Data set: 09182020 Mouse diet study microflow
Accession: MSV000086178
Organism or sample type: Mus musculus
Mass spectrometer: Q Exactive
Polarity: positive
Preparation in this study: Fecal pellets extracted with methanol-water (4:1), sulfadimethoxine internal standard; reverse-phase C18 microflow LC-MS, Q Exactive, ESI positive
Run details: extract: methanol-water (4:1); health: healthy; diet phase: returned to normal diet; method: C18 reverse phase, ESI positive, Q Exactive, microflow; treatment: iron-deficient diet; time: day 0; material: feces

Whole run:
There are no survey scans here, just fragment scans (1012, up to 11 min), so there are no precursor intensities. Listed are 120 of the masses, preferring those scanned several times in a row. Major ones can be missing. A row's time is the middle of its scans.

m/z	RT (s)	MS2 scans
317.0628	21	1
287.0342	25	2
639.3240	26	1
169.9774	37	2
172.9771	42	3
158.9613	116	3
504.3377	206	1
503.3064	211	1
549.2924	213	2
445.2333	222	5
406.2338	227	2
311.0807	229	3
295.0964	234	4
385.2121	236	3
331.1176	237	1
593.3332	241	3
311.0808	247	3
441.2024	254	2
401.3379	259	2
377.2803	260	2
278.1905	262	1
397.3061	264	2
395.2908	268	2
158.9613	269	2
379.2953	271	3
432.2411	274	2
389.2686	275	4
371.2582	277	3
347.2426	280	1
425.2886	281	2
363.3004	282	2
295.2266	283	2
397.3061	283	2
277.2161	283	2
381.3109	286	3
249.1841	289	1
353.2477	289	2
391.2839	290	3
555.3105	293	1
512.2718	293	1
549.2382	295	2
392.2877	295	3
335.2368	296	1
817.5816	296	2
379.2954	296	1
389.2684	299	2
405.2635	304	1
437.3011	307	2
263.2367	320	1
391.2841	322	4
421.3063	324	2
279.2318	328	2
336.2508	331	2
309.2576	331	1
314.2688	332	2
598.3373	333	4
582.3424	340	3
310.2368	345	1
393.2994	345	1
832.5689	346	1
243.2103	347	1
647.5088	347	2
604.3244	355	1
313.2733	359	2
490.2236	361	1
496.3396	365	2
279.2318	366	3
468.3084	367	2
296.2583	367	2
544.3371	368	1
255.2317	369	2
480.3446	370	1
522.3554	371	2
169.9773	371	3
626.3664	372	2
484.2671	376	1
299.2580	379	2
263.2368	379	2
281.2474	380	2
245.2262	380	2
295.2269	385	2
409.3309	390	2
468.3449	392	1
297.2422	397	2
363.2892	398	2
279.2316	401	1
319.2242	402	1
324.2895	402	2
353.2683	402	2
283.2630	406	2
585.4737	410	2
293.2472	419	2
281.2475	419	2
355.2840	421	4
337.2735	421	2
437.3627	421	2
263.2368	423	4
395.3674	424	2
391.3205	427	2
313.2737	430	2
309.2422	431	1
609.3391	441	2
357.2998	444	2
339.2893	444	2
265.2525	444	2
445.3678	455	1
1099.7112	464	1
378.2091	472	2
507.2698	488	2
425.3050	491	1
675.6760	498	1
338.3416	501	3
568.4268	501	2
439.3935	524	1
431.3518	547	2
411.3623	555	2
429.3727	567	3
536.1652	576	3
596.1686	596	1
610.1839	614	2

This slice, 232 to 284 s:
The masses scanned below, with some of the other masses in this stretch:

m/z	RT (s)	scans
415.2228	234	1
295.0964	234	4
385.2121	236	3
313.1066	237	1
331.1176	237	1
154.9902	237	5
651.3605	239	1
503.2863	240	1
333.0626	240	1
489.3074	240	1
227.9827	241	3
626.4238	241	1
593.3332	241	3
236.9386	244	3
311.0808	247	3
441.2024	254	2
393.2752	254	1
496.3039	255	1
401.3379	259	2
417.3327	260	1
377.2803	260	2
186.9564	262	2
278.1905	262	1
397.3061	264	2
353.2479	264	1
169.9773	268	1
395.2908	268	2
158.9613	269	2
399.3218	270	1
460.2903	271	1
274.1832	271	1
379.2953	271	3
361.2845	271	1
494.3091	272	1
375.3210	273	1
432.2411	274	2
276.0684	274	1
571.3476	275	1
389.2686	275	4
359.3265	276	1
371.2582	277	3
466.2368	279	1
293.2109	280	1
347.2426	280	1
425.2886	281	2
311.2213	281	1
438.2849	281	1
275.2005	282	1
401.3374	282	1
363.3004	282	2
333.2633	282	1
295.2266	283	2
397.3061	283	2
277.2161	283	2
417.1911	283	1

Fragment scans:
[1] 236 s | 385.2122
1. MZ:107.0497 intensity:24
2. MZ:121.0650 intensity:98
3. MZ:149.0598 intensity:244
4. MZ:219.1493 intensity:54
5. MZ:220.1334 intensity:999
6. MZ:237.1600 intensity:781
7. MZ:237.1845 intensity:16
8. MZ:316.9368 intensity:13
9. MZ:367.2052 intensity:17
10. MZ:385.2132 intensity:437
Ion formula C22H29N2O4+; adduct and structure open.
Peak formulas, by exact mass:
  121.0650: C8H9O+
  149.0598: C9H9O2+
  219.1493: C13H19N2O+
  220.1334: C13H18NO2+
  237.1600: C13H21N2O2+
  385.2132: C22H29N2O4+ precursor

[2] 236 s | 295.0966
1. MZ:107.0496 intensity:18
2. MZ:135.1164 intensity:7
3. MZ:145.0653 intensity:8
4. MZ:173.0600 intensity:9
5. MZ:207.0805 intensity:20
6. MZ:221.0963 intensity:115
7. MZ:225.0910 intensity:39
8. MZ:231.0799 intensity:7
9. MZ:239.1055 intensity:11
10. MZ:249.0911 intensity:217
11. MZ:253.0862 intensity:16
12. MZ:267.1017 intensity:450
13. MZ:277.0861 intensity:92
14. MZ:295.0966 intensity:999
Ion formula C18H15O4+; adduct and structure open.
Peak formulas, by exact mass:
  207.0805: C15H11O+ loss of C3H4O3
  221.0963: C16H13O+ loss of C2H2O3
  225.0910: C15H13O2+ loss of C3H2O2
  249.0911: C17H13O2+ loss of CH2O2
  267.1017: C17H15O3+ loss of CO
  277.0861: C18H13O3+ loss of H2O
  295.0966: C18H15O4+ precursor

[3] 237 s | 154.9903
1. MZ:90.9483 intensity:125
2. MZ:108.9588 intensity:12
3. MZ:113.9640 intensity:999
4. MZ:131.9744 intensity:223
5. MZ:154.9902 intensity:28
Reads as inorganic or metal-containing ion.

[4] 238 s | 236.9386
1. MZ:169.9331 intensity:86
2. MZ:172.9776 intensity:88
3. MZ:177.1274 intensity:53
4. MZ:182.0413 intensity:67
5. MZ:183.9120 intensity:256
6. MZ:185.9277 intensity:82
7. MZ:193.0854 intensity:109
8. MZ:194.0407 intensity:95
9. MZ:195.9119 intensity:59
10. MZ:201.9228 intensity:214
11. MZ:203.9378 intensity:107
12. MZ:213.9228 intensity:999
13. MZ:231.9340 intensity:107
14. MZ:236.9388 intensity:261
Reads as inorganic or metal-containing ion.

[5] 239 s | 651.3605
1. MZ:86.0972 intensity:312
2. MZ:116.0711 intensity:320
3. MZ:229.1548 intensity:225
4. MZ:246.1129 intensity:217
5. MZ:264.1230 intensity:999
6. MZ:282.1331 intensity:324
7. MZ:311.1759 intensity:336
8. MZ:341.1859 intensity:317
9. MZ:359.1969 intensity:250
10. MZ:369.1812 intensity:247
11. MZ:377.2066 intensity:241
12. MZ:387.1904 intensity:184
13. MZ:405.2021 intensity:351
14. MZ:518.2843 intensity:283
C32H51N4O10+; most likely C32H50N4O10 as [M+H]+. No structure assigned. Likely class: Carboxylic acids and derivatives.
Peak formulas, by exact mass:
  86.0972: C5H12N+
  116.0711: C5H10NO2+
  229.1548: C11H21N2O3+
  246.1129: C14H16NO3+
  264.1230: C14H18NO4+
  282.1331: C12H18N4O4+•
  311.1759: C19H23N2O2+
  341.1859: C20H25N2O3+
  359.1969: C20H27N2O4+
  369.1812: C21H25N2O4+
  387.1904: C18H29NO8+•
  405.2021: C21H29N2O6+
  518.2843: C24H42N2O10+•

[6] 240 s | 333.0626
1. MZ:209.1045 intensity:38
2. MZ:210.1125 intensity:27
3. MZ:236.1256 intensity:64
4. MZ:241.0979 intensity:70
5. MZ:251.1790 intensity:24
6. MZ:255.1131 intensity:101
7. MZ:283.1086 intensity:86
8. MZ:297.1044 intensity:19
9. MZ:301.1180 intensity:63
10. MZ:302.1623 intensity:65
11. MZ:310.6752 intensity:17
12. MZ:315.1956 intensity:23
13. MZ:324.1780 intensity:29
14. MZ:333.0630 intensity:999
Ion formula C12H14N4NaO4S+; adduct and structure open. This ion alone may not settle the call.

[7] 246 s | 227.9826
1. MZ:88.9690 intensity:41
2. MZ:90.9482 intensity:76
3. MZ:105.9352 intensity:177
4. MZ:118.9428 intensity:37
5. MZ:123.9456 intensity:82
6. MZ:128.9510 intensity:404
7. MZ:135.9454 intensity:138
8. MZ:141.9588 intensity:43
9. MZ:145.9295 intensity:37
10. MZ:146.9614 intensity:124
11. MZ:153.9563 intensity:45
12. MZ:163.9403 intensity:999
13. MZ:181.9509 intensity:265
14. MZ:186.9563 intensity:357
Reads as inorganic or metal-containing ion.

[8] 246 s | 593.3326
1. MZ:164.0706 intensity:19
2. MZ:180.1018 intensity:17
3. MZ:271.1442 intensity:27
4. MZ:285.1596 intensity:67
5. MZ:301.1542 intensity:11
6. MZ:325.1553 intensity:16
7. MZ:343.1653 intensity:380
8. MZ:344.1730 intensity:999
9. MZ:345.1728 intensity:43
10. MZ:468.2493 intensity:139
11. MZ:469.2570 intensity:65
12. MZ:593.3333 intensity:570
C33H45N4O6+; most likely C33H44N4O6 as [M+H]+. No structure assigned. Likely class: Tetrapyrroles and derivatives.
Structure candidates for C33H44N4O6 [M+H]+, most likely first:
  CCC1=C(C)C(Cc2[nH]c(C=C3N=C(CC4NC(=O)C(C)C4CC)C(C)=C3CCC(=O)O)c(CCC(=O)O)c2C)NC1=O (in silico): 0.16
  not listed: 0.84
Peak formulas, by exact mass:
  285.1596: C17H21N2O2+
  343.1653: C19H23N2O4+
  344.1730: C19H24N2O4+•
  468.2493: C26H34N3O5+
  593.3333: C33H45N4O6+ precursor

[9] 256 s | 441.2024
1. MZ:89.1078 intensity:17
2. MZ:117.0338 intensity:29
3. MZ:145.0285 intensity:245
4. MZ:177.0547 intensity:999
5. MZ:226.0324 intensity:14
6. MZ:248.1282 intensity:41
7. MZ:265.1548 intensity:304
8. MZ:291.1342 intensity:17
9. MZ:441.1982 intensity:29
Formula C24H28N2O6, ion [M+H]+. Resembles Diferuloyl putrescine (COc1cc(C=CC(=O)NCCCCNC(=O)C=Cc2ccc(O)c(OC)c2)ccc1O) but not peak for peak; possibly an isomer. Belongs to Benzenoids / Phenols.
Peak formulas, by exact mass:
  117.0338: C8H5O+
  145.0285: C9H5O2+
  177.0547: C10H9O3+
  248.1282: C14H18NO3+
  265.1548: C14H21N2O3+
  291.1342: C15H19N2O4+
  441.1982: C24H29N2O6+ precursor

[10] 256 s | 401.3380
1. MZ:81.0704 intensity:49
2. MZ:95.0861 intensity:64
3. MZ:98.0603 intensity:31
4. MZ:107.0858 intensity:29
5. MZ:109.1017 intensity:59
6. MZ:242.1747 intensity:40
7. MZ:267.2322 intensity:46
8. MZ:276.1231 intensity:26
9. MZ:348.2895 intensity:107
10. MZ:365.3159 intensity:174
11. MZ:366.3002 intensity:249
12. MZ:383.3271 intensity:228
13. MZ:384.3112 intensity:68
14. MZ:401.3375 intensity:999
C22H45N2O4+; most likely C22H44N2O4 as [M+H]+. No structure assigned.
Peak formulas, by exact mass:
  81.0704: C6H9+
  95.0861: C7H11+
  98.0603: C5H8NO+
  107.0858: C8H11+
  109.1017: C8H13+
  267.2322: C17H31O2+
  348.2895: C22H38NO2+ loss of 2 H2O + NH3
  365.3159: C22H41N2O2+ loss of 2 H2O
  366.3002: C22H40NO3+ loss of H2O + NH3
  383.3271: C22H43N2O3+ loss of H2O
  384.3112: C22H42NO4+ loss of NH3
  401.3375: C22H45N2O4+ precursor

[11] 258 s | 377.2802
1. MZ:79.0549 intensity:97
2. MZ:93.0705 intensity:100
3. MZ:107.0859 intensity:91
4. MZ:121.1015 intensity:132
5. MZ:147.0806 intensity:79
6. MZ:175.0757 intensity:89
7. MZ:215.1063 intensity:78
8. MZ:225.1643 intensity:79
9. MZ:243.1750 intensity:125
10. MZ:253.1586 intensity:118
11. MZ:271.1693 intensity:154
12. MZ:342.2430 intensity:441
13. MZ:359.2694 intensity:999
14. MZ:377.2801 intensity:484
C22H37N2O3+; most likely C22H36N2O3 as [M+H]+. No structure assigned.
Peak formulas, by exact mass:
  79.0549: C6H7+
  93.0705: C7H9+
  107.0859: C8H11+
  147.0806: C10H11O+
  175.0757: C11H11O2+
  243.1750: C17H23O+
  342.2430: C22H32NO2+ loss of H2O + NH3
  359.2694: C22H35N2O2+ loss of H2O
  377.2801: C22H37N2O3+ precursor

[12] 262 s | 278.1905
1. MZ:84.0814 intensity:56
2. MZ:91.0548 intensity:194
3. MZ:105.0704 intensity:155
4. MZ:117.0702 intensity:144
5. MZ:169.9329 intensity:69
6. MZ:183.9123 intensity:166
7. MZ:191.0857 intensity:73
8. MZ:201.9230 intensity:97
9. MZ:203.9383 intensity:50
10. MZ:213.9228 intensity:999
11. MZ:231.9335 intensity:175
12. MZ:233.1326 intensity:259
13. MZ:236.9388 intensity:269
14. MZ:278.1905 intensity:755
Ion formula C20H24N+; adduct and structure open. Some main peaks are unassigned, so the spectrum may be mixed.

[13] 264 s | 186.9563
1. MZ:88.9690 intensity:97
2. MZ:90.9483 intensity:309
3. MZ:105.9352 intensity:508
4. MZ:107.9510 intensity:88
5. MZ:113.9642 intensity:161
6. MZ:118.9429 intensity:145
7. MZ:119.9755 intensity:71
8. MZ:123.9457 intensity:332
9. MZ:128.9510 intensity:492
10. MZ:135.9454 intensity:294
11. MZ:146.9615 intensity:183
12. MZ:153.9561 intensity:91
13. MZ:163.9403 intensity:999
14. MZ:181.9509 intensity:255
Reads as inorganic or metal-containing ion.

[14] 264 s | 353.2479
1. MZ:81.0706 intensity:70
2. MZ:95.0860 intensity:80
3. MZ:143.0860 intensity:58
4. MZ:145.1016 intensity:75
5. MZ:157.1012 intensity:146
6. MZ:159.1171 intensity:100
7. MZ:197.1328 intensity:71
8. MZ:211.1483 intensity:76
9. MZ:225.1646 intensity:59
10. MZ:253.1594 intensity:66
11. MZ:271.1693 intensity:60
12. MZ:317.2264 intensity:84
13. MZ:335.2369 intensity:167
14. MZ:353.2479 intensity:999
Ion formula C24H33O2+; adduct and structure open. Likely class: Steroids and steroid derivatives. Possibly formed in the source.
Peak formulas, by exact mass:
  81.0706: C6H9+
  95.0860: C7H11+
  143.0860: C11H11+
  145.1016: C11H13+
  157.1012: C12H13+
  159.1171: C12H15+
  197.1328: C15H17+
  211.1483: C16H19+
  225.1646: C17H21+
  253.1594: C18H21O+
  271.1693: C18H23O2+ loss of C6H10
  317.2264: C24H29+ loss of 2 H2O
  335.2369: C24H31O+ loss of H2O
  353.2479: C24H33O2+ precursor

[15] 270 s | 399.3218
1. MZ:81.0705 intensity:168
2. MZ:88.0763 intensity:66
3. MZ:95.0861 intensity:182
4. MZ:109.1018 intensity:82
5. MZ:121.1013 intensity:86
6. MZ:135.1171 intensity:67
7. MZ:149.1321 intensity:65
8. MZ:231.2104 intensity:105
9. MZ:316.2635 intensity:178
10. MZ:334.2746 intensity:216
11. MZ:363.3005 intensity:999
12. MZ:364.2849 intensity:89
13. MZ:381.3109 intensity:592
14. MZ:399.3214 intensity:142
C22H43N2O4+; most likely C22H42N2O4 as [M+H]+. No structure assigned.
Peak formulas, by exact mass:
  81.0705: C6H9+
  88.0763: C4H10NO+
  95.0861: C7H11+
  109.1018: C8H13+
  135.1171: C10H15+
  149.1321: C11H17+
  316.2635: C21H34NO+
  334.2746: C21H36NO2+
  363.3005: C22H39N2O2+ loss of 2 H2O
  364.2849: C22H38NO3+ loss of H2O + NH3
  381.3109: C22H41N2O3+ loss of H2O
  399.3214: C22H43N2O4+ precursor

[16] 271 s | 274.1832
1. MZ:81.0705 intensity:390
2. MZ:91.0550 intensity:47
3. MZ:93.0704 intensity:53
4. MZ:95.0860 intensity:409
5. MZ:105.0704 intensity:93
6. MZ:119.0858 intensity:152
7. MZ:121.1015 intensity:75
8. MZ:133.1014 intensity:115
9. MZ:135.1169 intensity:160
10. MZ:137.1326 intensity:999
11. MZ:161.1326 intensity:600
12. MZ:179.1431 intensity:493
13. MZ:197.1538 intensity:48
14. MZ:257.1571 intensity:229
Ion formula C14H28NO2S+; adduct and structure open.
Peak formulas, by exact mass:
  81.0705: C6H9+
  91.0550: C7H7+
  93.0704: C7H9+
  95.0860: C7H11+
  105.0704: C8H9+
  119.0858: C9H11+
  133.1014: C10H13+
  135.1169: C10H15+
  137.1326: C10H17+
  161.1326: C12H17+
  179.1431: C12H19O+
  197.1538: C12H21O2+ loss of C2H7NS
  257.1571: C14H25O2S+ loss of NH3

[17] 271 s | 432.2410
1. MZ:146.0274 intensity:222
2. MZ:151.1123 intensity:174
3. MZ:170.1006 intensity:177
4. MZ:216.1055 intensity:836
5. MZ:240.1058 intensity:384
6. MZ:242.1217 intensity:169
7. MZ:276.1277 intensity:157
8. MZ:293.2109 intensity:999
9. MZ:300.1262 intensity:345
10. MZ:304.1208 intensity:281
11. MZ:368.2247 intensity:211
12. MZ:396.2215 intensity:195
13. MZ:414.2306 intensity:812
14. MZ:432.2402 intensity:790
C21H38NO6S+; most likely C21H37NO6S as [M+H]+. No structure assigned.
Peak formulas, by exact mass:
  146.0274: C5H8NO2S+
  151.1123: C10H15O+
  170.1006: C9H16NS+
  216.1055: C10H18NO2S+
  240.1058: C12H18NO2S+
  242.1217: C12H20NO2S+
  276.1277: C12H22NO4S+
  293.2109: C18H29O3+
  300.1262: C14H22NO4S+
  396.2215: C21H34NO4S+ loss of 2 H2O
  414.2306: C21H36NO5S+ loss of H2O
  432.2402: C21H38NO6S+ precursor

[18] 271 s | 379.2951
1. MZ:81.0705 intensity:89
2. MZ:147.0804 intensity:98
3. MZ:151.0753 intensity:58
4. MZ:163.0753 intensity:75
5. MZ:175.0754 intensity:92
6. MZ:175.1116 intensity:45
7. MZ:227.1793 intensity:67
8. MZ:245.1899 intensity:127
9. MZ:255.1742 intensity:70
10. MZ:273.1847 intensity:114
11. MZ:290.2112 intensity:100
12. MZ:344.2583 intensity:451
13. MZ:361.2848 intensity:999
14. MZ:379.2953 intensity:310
Ion formula C22H39N2O3+; adduct and structure open.
Peak formulas, by exact mass:
  81.0705: C6H9+
  147.0804: C10H11O+
  151.0753: C9H11O2+
  163.0753: C10H11O2+
  175.0754: C11H11O2+
  175.1116: C12H15O+
  245.1899: C17H25O+
  290.2112: C18H28NO2+ loss of C4H11NO
  344.2583: C22H34NO2+ loss of H2O + NH3
  361.2848: C22H37N2O2+ loss of H2O
  379.2953: C22H39N2O3+ precursor

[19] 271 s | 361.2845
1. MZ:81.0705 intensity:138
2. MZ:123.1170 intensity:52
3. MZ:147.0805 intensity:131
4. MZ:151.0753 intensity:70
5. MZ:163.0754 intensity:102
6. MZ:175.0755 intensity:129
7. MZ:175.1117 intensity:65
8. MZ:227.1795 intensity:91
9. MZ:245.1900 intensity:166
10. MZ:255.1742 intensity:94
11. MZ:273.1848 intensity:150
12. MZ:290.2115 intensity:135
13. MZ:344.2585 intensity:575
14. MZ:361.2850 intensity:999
Ion formula C22H37N2O2+; adduct and structure open.
Peak formulas, by exact mass:
  81.0705: C6H9+
  123.1170: C9H15+
  147.0805: C10H11O+
  151.0753: C9H11O2+
  163.0754: C10H11O2+
  175.0755: C11H11O2+
  175.1117: C12H15O+
  227.1795: C17H23+
  245.1900: C17H25O+
  273.1848: C18H25O2+ loss of C4H12N2
  290.2115: C18H28NO2+ loss of C4H9N
  344.2585: C22H34NO2+ loss of NH3
  361.2850: C22H37N2O2+ precursor

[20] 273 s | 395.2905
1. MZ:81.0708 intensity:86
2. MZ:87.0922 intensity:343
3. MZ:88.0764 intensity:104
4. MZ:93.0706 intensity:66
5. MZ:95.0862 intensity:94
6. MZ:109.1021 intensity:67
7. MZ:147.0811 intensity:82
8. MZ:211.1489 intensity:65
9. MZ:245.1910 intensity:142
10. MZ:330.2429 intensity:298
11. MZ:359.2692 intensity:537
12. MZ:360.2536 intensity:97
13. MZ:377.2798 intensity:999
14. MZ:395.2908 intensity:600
C22H39N2O4+; most likely C22H38N2O4 as [M+H]+. No structure assigned.
Peak formulas, by exact mass:
  81.0708: C6H9+
  87.0922: C4H11N2+
  88.0764: C4H10NO+
  93.0706: C7H9+
  95.0862: C7H11+
  109.1021: C8H13+
  147.0811: C10H11O+
  211.1489: C16H19+
  245.1910: C17H25O+
  330.2429: C21H32NO2+
  359.2692: C22H35N2O2+ loss of 2 H2O
  360.2536: C22H34NO3+ loss of H2O + NH3
  377.2798: C22H37N2O3+ loss of H2O
  395.2908: C22H39N2O4+ precursor

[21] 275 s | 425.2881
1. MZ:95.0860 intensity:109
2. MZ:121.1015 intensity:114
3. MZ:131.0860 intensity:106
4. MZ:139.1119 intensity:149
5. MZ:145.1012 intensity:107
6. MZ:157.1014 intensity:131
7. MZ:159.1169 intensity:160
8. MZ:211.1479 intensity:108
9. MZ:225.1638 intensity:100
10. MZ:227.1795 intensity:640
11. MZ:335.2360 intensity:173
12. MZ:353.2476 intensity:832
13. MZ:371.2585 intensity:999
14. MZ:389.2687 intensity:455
Ion formula C24H41O6+; adduct and structure open. Likely class: Steroids and steroid derivatives.
Peak formulas, by exact mass:
  95.0860: C7H11+
  131.0860: C10H11+
  139.1119: C9H15O+
  145.1012: C11H13+
  157.1014: C12H13+
  159.1169: C12H15+
  211.1479: C16H19+
  225.1638: C17H21+
  227.1795: C17H23+
  353.2476: C24H33O2+
  371.2585: C24H35O3+ loss of 3 H2O
  389.2687: C24H37O4+ loss of 2 H2O

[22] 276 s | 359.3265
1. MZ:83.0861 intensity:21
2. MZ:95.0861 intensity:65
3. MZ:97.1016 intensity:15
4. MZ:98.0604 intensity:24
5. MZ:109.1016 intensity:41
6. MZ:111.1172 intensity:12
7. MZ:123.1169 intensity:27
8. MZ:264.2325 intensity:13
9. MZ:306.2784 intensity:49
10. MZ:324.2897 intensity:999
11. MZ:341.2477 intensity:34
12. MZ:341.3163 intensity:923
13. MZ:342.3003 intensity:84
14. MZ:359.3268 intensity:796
C20H43N2O3+; most likely C20H42N2O3 as [M+H]+. No structure assigned.
Structure candidates for C20H42N2O3 [M+H]+, most likely first:
  NCCCCNC(=O)CCCCCCCCC(O)CCCCCCO (in silico): 0.08
  NCCCCNC(=O)CCCCCCCC(O)CCCCCCCO (in silico): 0.07
  not listed: 0.85
Peak formulas, by exact mass:
  95.0861: C7H11+
  109.1016: C8H13+
  324.2897: C20H38NO2+ loss of H2O + NH3
  341.3163: C20H41N2O2+ loss of H2O
  342.3003: C20H40NO3+ loss of NH3
  359.3268: C20H43N2O3+ precursor

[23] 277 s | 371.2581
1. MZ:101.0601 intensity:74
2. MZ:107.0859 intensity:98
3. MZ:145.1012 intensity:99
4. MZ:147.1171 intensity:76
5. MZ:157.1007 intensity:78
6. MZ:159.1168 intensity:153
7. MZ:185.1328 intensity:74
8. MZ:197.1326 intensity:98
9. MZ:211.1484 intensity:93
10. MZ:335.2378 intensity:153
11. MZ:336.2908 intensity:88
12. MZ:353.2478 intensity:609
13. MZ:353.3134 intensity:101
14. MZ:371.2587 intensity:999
Ion formula C24H35O3+; adduct and structure open. Likely class: Steroids and steroid derivatives. Possibly formed in the source.
Peak formulas, by exact mass:
  101.0601: C5H9O2+
  107.0859: C8H11+
  145.1012: C11H13+
  147.1171: C11H15+
  157.1007: C12H13+
  159.1168: C12H15+
  185.1328: C14H17+
  197.1326: C15H17+
  211.1484: C16H19+
  335.2378: C24H31O+ loss of 2 H2O
  353.2478: C24H33O2+ loss of H2O
  371.2587: C24H35O3+ precursor

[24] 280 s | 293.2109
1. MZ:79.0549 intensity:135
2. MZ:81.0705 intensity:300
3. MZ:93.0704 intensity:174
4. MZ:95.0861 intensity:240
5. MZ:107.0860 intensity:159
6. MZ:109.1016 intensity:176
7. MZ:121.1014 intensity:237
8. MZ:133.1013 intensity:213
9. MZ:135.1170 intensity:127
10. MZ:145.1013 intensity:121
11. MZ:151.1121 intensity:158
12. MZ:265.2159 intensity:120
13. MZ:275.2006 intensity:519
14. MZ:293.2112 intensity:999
Ion formula C18H29O3+; adduct and structure open. Likely class: Fatty Acyls.
Peak formulas, by exact mass:
  79.0549: C6H7+
  81.0705: C6H9+
  93.0704: C7H9+
  95.0861: C7H11+
  107.0860: C8H11+
  109.1016: C8H13+
  133.1013: C10H13+
  135.1170: C10H15+
  145.1013: C11H13+
  151.1121: C10H15O+
  275.2006: C18H27O2+ loss of H2O
  293.2112: C18H29O3+ precursor

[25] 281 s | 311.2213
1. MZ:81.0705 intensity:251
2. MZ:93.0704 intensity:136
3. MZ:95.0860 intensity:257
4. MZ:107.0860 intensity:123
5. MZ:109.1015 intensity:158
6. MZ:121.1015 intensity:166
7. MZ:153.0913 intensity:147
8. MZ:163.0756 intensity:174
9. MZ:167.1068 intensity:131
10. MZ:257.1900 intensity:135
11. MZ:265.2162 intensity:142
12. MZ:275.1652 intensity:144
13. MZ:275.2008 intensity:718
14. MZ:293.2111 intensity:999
Ion formula C18H31O4+; adduct and structure open.
Peak formulas, by exact mass:
  81.0705: C6H9+
  93.0704: C7H9+
  95.0860: C7H11+
  107.0860: C8H11+
  109.1015: C8H13+
  153.0913: C9H13O2+
  163.0756: C10H11O2+
  167.1068: C10H15O2+
  257.1900: C18H25O+ loss of 3 H2O
  265.2162: C17H29O2+ loss of CH2O2
  275.2008: C18H27O2+ loss of 2 H2O
  293.2111: C18H29O3+ loss of H2O

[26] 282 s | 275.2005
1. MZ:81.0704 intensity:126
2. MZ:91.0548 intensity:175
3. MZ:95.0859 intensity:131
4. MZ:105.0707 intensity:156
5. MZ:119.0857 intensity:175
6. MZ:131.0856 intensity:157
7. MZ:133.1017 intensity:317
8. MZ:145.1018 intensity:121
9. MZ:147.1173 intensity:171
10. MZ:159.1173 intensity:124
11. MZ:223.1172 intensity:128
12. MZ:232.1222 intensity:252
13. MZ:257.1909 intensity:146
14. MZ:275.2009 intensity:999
Ion formula C18H27O2+; adduct and structure open.
Peak formulas, by exact mass:
  81.0704: C6H9+
  91.0548: C7H7+
  95.0859: C7H11+
  105.0707: C8H9+
  119.0857: C9H11+
  131.0856: C10H11+
  133.1017: C10H13+
  145.1018: C11H13+
  147.1173: C11H15+
  159.1173: C12H15+
  257.1909: C18H25O+ loss of H2O
  275.2009: C18H27O2+ precursor

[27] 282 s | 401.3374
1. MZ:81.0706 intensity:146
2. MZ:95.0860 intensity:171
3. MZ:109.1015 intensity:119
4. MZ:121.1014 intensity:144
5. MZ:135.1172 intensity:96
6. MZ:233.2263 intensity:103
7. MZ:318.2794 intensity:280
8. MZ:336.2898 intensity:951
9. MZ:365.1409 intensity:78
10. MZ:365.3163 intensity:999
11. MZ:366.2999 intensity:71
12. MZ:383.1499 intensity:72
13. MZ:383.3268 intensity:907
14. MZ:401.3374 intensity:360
Ion formula C22H45N2O4+; adduct and structure open.
Peak formulas, by exact mass:
  81.0706: C6H9+
  95.0860: C7H11+
  109.1015: C8H13+
  135.1172: C10H15+
  318.2794: C21H36NO+
  336.2898: C21H38NO2+
  365.3163: C22H41N2O2+ loss of 2 H2O
  366.2999: C22H40NO3+ loss of H2O + NH3
  383.3268: C22H43N2O3+ loss of H2O
  401.3374: C22H45N2O4+ precursor

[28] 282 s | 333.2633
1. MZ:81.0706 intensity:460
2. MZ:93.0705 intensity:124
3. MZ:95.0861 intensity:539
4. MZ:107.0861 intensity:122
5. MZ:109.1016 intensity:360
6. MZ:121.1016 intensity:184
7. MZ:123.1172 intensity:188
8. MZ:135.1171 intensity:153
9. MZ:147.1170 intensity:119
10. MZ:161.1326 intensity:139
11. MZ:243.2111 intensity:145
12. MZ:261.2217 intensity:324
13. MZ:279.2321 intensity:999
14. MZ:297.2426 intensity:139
C18H37O5+; most likely C18H36O5 as [M+H]+. No structure assigned. Likely class: Fatty Acyls.
Peak formulas, by exact mass:
  81.0706: C6H9+
  93.0705: C7H9+
  95.0861: C7H11+
  107.0861: C8H11+
  109.1016: C8H13+
  123.1172: C9H15+
  135.1171: C10H15+
  147.1170: C11H15+
  161.1326: C12H17+
  243.2111: C18H27+
  261.2217: C18H29O+
  279.2321: C18H31O2+ loss of 3 H2O
  297.2426: C18H33O3+ loss of 2 H2O

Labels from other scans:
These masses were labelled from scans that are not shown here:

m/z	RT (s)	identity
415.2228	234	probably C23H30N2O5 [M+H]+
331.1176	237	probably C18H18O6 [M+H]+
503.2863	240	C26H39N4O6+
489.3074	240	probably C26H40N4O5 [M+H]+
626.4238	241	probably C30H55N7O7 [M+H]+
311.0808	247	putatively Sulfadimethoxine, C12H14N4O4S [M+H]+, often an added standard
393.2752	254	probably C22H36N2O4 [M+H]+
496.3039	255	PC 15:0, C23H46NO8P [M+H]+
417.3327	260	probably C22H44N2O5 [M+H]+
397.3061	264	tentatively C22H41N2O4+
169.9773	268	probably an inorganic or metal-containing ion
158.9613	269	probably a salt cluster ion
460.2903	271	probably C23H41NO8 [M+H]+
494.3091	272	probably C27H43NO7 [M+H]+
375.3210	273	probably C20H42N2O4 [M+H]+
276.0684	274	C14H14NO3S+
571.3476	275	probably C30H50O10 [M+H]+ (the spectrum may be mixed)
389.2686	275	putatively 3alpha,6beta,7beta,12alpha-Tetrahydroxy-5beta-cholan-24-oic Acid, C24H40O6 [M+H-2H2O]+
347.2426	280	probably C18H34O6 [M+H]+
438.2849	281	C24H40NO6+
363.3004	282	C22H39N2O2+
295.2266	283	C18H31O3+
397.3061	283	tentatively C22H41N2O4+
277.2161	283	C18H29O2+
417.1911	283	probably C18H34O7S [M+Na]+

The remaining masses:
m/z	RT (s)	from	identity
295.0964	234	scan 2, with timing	probably [M+H-2H2O]+ of the molecule that gives 331.1176 (C18H18O6)
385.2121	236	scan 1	C22H29N2O4+
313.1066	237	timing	probably [M+H-H2O]+ of the molecule that gives 331.1176 (C18H18O6)
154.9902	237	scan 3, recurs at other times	probably an inorganic or metal-containing ion (perhaps background, or a peak's tail)
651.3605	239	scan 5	probably C32H50N4O10 [M+H]+
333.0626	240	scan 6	probably C12H14N4NaO4S+
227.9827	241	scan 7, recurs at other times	probably an inorganic or metal-containing ion (perhaps background, or a peak's tail)
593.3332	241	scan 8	probably C33H44N4O6 [M+H]+
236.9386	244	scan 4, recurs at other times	probably an inorganic or metal-containing ion (perhaps background, or a peak's tail)
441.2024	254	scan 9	tentatively Diferuloyl putrescine or an isomer, C24H28N2O6 [M+H]+
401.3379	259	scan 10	probably C22H44N2O4 [M+H]+
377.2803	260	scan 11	probably C22H36N2O3 [M+H]+
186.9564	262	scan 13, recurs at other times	probably an inorganic or metal-containing ion (perhaps background, or a peak's tail)
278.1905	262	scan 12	probably C20H24N+ (the spectrum may be mixed)
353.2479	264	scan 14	C24H33O2+
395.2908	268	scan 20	probably C22H38N2O4 [M+H]+
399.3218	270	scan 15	probably C22H42N2O4 [M+H]+
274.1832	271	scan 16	C14H28NO2S+
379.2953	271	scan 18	C22H39N2O3+
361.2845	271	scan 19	C22H37N2O2+
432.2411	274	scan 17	probably C21H37NO6S [M+H]+
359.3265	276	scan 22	probably C20H42N2O3 [M+H]+
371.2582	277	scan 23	C24H35O3+
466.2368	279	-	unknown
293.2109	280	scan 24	C18H29O3+
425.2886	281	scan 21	C24H41O6+
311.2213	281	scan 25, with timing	probably [M+H-2H2O]+ of the molecule that gives 347.2426 (C18H34O6)
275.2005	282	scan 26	C18H27O2+
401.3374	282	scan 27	C22H45N2O4+
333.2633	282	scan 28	probably C18H36O5 [M+H]+

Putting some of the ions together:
- At 237 s, 3 masses probably come from one molecule, C18H18O6: 331.1176 [M+H]+, 313.1066 [M+H-H2O]+ and 295.0964 [M+H-2H2O]+.
- At 280 s, 2 masses probably come from one molecule, C18H34O6: 347.2426 [M+H]+ and 311.2213 [M+H-2H2O]+.